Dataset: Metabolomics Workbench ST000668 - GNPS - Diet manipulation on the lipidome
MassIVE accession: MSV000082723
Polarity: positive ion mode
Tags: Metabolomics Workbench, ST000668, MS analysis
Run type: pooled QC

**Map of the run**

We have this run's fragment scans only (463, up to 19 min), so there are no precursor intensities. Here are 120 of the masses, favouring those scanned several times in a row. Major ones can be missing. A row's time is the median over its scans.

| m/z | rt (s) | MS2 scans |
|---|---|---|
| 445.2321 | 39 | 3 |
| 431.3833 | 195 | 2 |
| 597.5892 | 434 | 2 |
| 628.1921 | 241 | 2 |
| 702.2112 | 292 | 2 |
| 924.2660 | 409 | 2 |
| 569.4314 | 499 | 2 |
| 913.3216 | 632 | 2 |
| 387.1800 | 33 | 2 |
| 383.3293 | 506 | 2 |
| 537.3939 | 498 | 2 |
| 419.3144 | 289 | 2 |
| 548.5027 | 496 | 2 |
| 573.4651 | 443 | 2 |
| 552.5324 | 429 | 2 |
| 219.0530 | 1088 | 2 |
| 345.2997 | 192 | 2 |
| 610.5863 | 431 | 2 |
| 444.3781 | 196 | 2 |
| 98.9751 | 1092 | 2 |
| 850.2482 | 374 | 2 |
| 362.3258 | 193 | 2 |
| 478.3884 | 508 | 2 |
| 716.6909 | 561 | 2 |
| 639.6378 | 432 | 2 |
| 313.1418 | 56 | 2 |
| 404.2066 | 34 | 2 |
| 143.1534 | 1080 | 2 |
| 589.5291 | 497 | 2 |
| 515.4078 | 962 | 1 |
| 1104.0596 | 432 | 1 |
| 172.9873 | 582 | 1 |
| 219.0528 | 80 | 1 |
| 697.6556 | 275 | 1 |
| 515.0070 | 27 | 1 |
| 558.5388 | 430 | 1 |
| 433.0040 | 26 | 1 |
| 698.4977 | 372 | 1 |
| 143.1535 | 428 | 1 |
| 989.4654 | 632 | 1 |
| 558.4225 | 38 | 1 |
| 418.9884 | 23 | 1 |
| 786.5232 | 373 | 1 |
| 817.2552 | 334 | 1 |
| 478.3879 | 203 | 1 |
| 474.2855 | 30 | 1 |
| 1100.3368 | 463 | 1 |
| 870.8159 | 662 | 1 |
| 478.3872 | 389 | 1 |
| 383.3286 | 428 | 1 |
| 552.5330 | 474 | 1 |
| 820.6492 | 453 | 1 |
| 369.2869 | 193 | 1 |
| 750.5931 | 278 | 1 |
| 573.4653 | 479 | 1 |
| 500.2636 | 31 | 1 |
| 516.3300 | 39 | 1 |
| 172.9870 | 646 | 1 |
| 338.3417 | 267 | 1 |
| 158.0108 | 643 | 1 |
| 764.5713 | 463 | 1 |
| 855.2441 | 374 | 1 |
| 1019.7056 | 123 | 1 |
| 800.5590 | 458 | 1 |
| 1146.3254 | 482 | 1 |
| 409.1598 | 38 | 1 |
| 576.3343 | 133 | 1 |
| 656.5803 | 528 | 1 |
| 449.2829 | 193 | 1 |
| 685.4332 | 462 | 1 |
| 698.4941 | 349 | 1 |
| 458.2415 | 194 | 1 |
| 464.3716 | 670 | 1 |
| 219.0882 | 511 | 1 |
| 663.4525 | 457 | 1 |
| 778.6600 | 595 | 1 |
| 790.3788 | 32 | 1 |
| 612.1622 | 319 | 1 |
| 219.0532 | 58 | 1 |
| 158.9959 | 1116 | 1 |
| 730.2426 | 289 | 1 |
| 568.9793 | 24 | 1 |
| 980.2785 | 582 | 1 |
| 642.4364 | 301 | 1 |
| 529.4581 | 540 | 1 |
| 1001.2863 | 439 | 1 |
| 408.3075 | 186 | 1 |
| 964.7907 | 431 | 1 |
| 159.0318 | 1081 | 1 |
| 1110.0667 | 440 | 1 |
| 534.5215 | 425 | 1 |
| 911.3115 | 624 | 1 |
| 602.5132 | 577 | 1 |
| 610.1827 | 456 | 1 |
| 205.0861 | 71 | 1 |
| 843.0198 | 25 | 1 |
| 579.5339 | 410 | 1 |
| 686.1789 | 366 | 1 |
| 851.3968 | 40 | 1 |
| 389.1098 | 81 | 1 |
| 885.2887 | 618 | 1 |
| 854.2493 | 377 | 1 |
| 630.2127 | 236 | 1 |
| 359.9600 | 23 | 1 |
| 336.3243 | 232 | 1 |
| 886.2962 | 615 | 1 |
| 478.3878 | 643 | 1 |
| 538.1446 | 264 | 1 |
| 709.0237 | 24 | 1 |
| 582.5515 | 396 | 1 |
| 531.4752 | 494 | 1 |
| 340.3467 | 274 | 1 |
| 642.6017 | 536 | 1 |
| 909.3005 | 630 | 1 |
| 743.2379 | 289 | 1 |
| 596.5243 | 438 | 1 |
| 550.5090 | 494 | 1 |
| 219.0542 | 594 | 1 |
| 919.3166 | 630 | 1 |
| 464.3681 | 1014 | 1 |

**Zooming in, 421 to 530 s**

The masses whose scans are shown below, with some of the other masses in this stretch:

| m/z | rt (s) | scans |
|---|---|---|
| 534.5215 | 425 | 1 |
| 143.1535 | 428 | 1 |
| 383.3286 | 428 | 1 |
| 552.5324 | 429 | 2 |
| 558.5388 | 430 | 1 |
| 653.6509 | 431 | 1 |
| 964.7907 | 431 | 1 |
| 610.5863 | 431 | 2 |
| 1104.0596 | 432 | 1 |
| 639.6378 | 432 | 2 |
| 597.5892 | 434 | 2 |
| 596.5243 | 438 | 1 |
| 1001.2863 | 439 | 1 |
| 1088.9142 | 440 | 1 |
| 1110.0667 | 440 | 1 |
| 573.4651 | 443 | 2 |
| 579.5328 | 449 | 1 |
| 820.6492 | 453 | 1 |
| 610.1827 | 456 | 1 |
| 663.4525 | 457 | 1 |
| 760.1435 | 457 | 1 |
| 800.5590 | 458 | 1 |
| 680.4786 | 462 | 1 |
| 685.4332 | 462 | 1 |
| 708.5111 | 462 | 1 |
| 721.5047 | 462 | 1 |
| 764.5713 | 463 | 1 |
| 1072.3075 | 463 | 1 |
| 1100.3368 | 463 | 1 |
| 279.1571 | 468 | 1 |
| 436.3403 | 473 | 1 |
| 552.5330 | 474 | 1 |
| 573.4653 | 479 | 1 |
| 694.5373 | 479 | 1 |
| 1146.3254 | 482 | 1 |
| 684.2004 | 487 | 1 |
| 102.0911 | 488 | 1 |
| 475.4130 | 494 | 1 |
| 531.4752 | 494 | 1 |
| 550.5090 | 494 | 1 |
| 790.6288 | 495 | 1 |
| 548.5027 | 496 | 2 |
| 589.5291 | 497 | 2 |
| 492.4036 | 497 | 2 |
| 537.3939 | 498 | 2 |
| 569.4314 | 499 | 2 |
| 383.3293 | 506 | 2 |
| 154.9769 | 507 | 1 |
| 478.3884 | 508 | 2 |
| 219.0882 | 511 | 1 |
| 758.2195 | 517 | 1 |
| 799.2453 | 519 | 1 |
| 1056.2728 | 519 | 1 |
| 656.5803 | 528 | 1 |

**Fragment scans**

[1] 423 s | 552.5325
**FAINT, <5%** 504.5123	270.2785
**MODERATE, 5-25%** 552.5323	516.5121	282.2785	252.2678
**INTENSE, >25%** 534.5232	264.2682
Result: Fragments are those of a ceramide. Mass fits Cer 18:1;O2/17:0, C35H69NO3, as [M+H]+.
Peak formulas, by exact mass: m/z 252.2678 C17H34N+; m/z 264.2682 C18H34N+; m/z 282.2785 C18H36NO+; m/z 516.5121 C35H66NO+ loss of 2 H2O; m/z 534.5232 C35H68NO2+ loss of H2O; m/z 552.5323 precursor

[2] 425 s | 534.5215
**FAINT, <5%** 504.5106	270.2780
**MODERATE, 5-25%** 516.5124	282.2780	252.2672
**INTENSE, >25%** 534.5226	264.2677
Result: Appears at about the same time as scan 1, and together they fit one molecule, C35H69NO3, as [M+H]+ there and [M+H-H2O]+ here. So this ion is probably C35H68NO2+.
Peak formulas, by exact mass: m/z 264.2677 C18H34N+; m/z 282.2780 C18H36NO+; m/z 516.5124 C35H66NO+ loss of H2O; m/z 534.5226 precursor

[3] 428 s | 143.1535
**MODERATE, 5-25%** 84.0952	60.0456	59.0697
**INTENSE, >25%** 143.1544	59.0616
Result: Best ion formula, uncertain: C8H19N2+.

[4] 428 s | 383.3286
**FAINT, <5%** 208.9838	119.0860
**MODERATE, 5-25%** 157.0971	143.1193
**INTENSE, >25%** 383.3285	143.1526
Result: By mass alone: 157.0971 C7H13N2O2+, 119.0860 C9H11+.

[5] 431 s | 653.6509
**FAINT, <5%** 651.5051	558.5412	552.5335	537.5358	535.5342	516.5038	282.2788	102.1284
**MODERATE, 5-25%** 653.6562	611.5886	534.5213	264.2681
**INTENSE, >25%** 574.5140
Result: Likely inorganic or metal-containing ion. (p = 0.65)

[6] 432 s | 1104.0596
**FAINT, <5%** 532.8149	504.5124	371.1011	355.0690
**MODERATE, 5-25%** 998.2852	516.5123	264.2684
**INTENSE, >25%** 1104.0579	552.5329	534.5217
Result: Comes out with scan 1, and the two masses fit one molecule, C35H69NO3, as [M+H]+ there and [2M+H]+ here. The ion is then C70H139N2O6+.

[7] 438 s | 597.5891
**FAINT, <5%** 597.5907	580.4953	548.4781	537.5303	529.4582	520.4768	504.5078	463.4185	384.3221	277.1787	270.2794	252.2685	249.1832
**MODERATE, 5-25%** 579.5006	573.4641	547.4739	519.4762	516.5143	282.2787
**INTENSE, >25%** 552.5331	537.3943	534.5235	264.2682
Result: Probably Cer 37:1;O2, C37H73NO3, as [M+NH4]+. (p = 0.77).
Peak formulas, by exact mass: m/z 264.2682 C18H34N+; m/z 282.2787 C18H36NO+; m/z 516.5143 C35H66NO+; m/z 534.5235 C35H68NO2+; m/z 552.5331 C35H70NO3+ loss of C2H7N; m/z 597.5907 precursor

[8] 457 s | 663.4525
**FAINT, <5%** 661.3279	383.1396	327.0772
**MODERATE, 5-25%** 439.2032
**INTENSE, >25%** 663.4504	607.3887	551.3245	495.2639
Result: Level 2: Tris(2,4-di-tert-butylphenyl)phosphate | C42H63O4P | [M+H]+ | C(C)(C)(C)c1ccc(OP(=O)(Oc2ccc(C(C)(C)C)cc2C(C)(C)C)Oc2ccc(C(C)(C)C)cc2C(C)(C)C)c(C(C)(C)C)c1.
Peak formulas, by exact mass: m/z 383.1396 C22H24O4P+; m/z 439.2032 C26H32O4P+; m/z 495.2639 C30H40O4P+; m/z 607.3887 C38H56O4P+ loss of C4H8; m/z 663.4504 precursor

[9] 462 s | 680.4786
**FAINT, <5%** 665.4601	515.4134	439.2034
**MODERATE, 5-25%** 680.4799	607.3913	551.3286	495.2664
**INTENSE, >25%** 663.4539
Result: Comes out with scan 8, and the two masses fit one molecule, C42H63O4P, as [M+H]+ there and [M+NH4]+ here. [M+NH4]+ of C42H63O4P, probably Tris(2,4-di-tert-butylphenyl)phosphate, CC(C)(C)c1ccc(OP(=O)(Oc2ccc(C(C)(C)C)cc2C(C)(C)C)Oc2ccc(C(C)(C)C)cc2C(C)(C)C)c(C(C)(C)C)c1. (p = 0.73). Likely class: Organic phosphoric acids and derivatives.
Possible structures for C42H63O4P [M+NH4]+ (probability): Tris(2,4-di-tert-butylphenyl)phosphate, CC(C)(C)c1ccc(OP(=O)(Oc2ccc(C(C)(C)C)cc2C(C)(C)C)Oc2ccc(C(C)(C)C)cc2C(C)(C)C)c(C(C)(C)C)c1, p=0.73; tris(3,5-ditert-butylphenyl) phosphate, CC(C)(C)c1cc(OP(=O)(Oc2cc(C(C)(C)C)cc(C(C)(C)C)c2)Oc2cc(C(C)(C)C)cc(C(C)(C)C)c2)cc(C(C)(C)C)c1, p=0.04; not listed, p=0.23
Peak formulas, by exact mass: m/z 495.2664 C30H40O4P+; m/z 551.3286 C34H48O4P+; m/z 607.3913 C38H56O4P+ loss of C4H11N; m/z 663.4539 C42H64O4P+ loss of NH3; m/z 680.4799 precursor

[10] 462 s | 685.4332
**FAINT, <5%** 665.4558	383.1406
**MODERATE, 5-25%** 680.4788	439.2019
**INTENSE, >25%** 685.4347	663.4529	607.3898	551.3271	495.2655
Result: Ion formula C42H63NaO4P+; adduct and structure open. (p = 0.99).
Peak formulas, by exact mass: m/z 495.2655 C30H40O4P+; m/z 685.4347 precursor

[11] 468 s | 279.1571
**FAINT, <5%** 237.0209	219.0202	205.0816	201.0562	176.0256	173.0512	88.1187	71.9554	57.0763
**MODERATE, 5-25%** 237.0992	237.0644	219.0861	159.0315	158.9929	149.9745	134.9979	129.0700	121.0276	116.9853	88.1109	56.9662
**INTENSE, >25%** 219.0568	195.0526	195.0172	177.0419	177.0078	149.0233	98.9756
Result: Likely formula C16H22O4 ([M+H]+, ion C16H23O4+). Much of the strong signal is not assigned to this ion.

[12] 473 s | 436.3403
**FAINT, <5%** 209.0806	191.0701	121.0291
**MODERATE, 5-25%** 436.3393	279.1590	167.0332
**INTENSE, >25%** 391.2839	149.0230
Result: Likely formula C26H42O4 ([M+NH4]+, ion C26H46NO4+). (p = 0.93). Likely class: Benzene and substituted derivatives.
Peak formulas, by exact mass: m/z 149.0230 C8H5O3+; m/z 167.0332 C8H7O4+; m/z 279.1590 C16H23O4+; m/z 391.2839 C24H39O4+ loss of C2H7N; m/z 436.3393 precursor

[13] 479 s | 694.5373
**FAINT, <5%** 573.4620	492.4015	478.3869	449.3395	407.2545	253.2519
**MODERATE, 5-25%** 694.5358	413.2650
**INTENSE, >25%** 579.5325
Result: Ion formula C37H77NO8P+; adduct and structure open.

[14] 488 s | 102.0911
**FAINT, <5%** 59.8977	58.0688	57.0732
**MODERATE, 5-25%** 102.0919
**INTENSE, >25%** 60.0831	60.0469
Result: Best ion formula, uncertain: C5H12NO+. Much of the strong signal is not assigned to this ion.

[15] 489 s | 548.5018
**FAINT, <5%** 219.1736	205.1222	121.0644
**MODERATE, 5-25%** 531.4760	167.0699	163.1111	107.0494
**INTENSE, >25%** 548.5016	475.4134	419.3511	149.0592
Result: [M+NH4]+ of C35H62O3; probably Irganox 1076, CCCCCCCCCCCCCCCCCCOC(=O)CCc1cc(C(C)(C)C)c(O)c(C(C)(C)C)c1 or a near isomer. (p = 0.77).
Peak formulas, by exact mass: m/z 107.0494 C7H7O+; m/z 149.0592 C9H9O2+; m/z 163.1111 C11H15O+; m/z 167.0699 C9H11O3+; m/z 419.3511 C27H47O3+; m/z 475.4134 C31H55O3+ loss of C4H11N; m/z 531.4760 C35H63O3+ loss of NH3; m/z 548.5016 precursor

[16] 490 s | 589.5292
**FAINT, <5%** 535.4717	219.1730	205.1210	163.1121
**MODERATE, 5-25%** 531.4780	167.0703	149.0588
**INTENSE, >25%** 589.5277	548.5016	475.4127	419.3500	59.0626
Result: Ion formula C37H69N2O3+; adduct and structure open. This ion alone may not settle the call. (p = 0.94).
Peak formulas, by exact mass: m/z 149.0588 C9H9O2+; m/z 163.1121 C11H15O+; m/z 167.0703 C9H11O3+; m/z 419.3500 C27H47O3+; m/z 475.4127 C31H55O3+; m/z 531.4780 C35H63O3+ loss of C2H6N2; m/z 548.5016 C35H66NO3+ loss of C2H3N; m/z 589.5277 precursor

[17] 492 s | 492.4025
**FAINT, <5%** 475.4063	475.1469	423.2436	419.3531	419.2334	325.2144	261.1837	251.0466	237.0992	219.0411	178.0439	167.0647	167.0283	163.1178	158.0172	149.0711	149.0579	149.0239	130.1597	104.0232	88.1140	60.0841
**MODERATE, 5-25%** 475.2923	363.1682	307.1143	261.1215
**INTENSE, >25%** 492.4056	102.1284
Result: Best ion formula, uncertain: C30H54NO4+. A better scan would help confirm this. (p = 0.76).
Peak formulas, by exact mass: m/z 102.1284 C6H16N+; m/z 419.3531 C27H47O3+ loss of C3H7NO; m/z 492.4056 precursor

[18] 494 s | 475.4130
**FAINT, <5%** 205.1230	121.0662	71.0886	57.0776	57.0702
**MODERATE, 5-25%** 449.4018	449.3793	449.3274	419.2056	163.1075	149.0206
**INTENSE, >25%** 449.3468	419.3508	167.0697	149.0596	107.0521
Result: Likely formula C31H54O3 ([M+H]+, ion C31H55O3+). A better scan would help confirm this. (p = 0.92).
Possible structures for C31H54O3 [M+H]+ (probability): octadecyl 3-(3-tert-butyl-4-hydroxyphenyl)propanoate, CCCCCCCCCCCCCCCCCCOC(=O)CCc1ccc(O)c(C(C)(C)C)c1, p=0.29; tetradecyl 3-(3,5-ditert-butyl-4-hydroxyphenyl)propanoate, CCCCCCCCCCCCCCOC(=O)CCc1cc(C(C)(C)C)c(O)c(C(C)(C)C)c1, p=0.17; octadecan-2-yl 3-(3-tert-butyl-4-hydroxyphenyl)propanoate, CCCCCCCCCCCCCCCCC(C)OC(=O)CCc1ccc(O)c(C(C)(C)C)c1, p=0.03; CC(C)CCCCCCCCCCCOC(=O)CCc1cc(C(C)(C)C)c(O)c(C(C)(C)C)c1, p=0.03; octadecyl 3-(3-butan-2-yl-4-hydroxyphenyl)propanoate, CCCCCCCCCCCCCCCCCCOC(=O)CCc1ccc(O)c(C(C)CC)c1, p=0.03; not listed, p=0.45
Peak formulas, by exact mass: m/z 149.0596 C9H9O2+; m/z 167.0697 C9H11O3+; m/z 419.3508 C27H47O3+ loss of C4H8

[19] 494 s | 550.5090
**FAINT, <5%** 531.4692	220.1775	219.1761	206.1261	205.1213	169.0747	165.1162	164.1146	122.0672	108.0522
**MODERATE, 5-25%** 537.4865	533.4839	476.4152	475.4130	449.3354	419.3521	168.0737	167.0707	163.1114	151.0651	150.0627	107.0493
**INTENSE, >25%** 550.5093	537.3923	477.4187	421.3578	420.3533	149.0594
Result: Best ion formula, uncertain: C35H66NO3+. The selected precursor is its M+2 isotope peak.

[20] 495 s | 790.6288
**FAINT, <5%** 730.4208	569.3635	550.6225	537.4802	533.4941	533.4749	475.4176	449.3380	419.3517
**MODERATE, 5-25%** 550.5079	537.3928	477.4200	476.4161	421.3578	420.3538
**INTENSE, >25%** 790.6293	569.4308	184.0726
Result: Lipid: PC 36:0 (C44H88NO8P, [M+H]+).
Peak formulas, by exact mass: m/z 184.0726 C5H15NO4P+; m/z 419.3517 C27H47O3+; m/z 537.3928 C28H58O7P+; m/z 790.6293 precursor

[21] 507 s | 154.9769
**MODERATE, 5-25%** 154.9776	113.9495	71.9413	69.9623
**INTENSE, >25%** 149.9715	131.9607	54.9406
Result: Likely inorganic or metal-containing ion. (p = 0.80)

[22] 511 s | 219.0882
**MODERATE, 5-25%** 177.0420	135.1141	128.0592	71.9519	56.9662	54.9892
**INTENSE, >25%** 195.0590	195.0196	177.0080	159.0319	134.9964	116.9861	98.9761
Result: Likely metal adduct ion. (p = 0.55)

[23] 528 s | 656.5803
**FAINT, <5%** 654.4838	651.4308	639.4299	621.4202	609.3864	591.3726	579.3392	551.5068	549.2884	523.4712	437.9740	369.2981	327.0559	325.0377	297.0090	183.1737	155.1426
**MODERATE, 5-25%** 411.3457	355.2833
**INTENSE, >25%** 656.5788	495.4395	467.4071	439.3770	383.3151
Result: [M+NH4]+ of TG 36:0, C39H74O6 (rule-based lipid annotation).
Peak formulas, by exact mass: m/z 355.2833 C21H39O4+; m/z 383.3151 C23H43O4+; m/z 411.3457 C25H47O4+; m/z 439.3770 C27H51O4+; m/z 467.4071 C29H55O4+; m/z 495.4395 C31H59O4+; m/z 656.5788 precursor

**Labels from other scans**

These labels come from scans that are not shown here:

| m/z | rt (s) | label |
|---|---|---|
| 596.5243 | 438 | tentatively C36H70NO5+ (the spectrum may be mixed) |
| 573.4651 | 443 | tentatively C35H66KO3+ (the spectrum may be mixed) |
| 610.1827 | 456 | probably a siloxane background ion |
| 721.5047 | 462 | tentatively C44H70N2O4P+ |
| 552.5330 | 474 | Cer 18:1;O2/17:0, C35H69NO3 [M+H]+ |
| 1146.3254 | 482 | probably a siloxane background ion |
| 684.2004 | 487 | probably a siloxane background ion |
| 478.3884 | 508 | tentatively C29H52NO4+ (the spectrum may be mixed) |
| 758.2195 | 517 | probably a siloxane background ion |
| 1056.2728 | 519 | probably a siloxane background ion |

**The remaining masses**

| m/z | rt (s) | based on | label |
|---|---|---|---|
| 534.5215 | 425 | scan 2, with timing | probably [M+H-H2O]+ of the molecule that gives 552.5324 (Cer 18:1;O2/17:0) |
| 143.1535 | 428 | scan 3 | tentatively C8H19N2+ |
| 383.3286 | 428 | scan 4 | unknown |
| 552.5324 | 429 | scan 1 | Cer 18:1;O2/17:0, C35H69NO3 [M+H]+ |
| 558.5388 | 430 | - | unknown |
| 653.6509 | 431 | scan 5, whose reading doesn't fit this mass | unknown |
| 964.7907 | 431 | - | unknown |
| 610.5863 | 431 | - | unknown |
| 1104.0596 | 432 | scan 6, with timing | probably [2M+H]+ of the molecule that gives 552.5324 (Cer 18:1;O2/17:0) |
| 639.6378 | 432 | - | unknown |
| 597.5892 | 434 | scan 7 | likely Cer 37:1;O2, C37H73NO3 [M+NH4]+ |
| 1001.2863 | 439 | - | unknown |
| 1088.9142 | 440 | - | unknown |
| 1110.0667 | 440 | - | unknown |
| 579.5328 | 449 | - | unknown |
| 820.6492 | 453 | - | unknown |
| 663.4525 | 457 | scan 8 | putatively Tris(2,4-di-tert-butylphenyl)phosphate, C42H63O4P [M+H]+, usually a lab contaminant |
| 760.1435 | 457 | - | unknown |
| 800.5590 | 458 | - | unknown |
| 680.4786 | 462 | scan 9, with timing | probably [M+NH4]+ of the molecule that gives 663.4525 (putatively Tris(2,4-di-tert-butylphenyl)phosphate), usually a lab contaminant |
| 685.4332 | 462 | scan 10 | C42H63NaO4P+ |
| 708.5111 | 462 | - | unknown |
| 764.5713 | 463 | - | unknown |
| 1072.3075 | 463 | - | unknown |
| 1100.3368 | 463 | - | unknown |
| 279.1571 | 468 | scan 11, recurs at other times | probably C16H22O4 [M+H]+ (the spectrum may be mixed) (perhaps background, or a peak's tail) |
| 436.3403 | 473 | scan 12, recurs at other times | probably C26H42O4 [M+NH4]+ (perhaps background, or a peak's tail) |
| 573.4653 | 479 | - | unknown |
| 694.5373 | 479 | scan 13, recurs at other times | probably C37H77NO8P+ (perhaps background, or a peak's tail) |
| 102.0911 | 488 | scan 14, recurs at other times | tentatively C5H12NO+ (the spectrum may be mixed) (perhaps background, or a peak's tail) |
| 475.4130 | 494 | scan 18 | probably C31H54O3 [M+H]+ |
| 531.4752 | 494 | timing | probably [M+H]+ of the molecule that gives 548.5027 (likely Irganox 1076 or an isomer), usually a lab contaminant |
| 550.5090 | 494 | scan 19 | perhaps an isotope peak of C35H66NO3+ |
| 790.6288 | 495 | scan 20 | PC 36:0, C44H88NO8P [M+H]+ |
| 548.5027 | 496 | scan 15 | likely Irganox 1076 or an isomer, C35H62O3 [M+NH4]+, usually a lab contaminant |
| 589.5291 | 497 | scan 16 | probably C37H69N2O3+ |
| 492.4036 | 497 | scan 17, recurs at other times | tentatively C30H54NO4+ (perhaps background, or a peak's tail) |
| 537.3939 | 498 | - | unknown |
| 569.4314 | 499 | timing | probably [M+K]+ of the molecule that gives 548.5027 (likely Irganox 1076 or an isomer), usually a lab contaminant |
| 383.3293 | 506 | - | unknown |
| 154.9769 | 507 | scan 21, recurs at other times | probably an inorganic or metal-containing ion (perhaps background, or a peak's tail) |
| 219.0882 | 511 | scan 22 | probably a metal adduct ion |
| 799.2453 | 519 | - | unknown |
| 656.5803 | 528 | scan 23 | TG 36:0, C39H74O6 [M+NH4]+ |

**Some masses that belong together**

- At 429 s, 3 masses probably come from one molecule, Cer 18:1;O2/17:0 (C35H69NO3): 552.5324 [M+H]+, 534.5215 [M+H-H2O]+ and 1104.0596 [2M+H]+.
- At 457 s, 2 masses probably come from one molecule, putatively Tris(2,4-di-tert-butylphenyl)phosphate (C42H63O4P), usually a lab contaminant: 663.4525 [M+H]+ and 680.4786 [M+NH4]+.
- At 496 s, 3 masses probably come from one molecule, likely Irganox 1076 or an isomer (C35H62O3), usually a lab contaminant: 548.5027 [M+NH4]+, 531.4752 [M+H]+ and 569.4314 [M+K]+.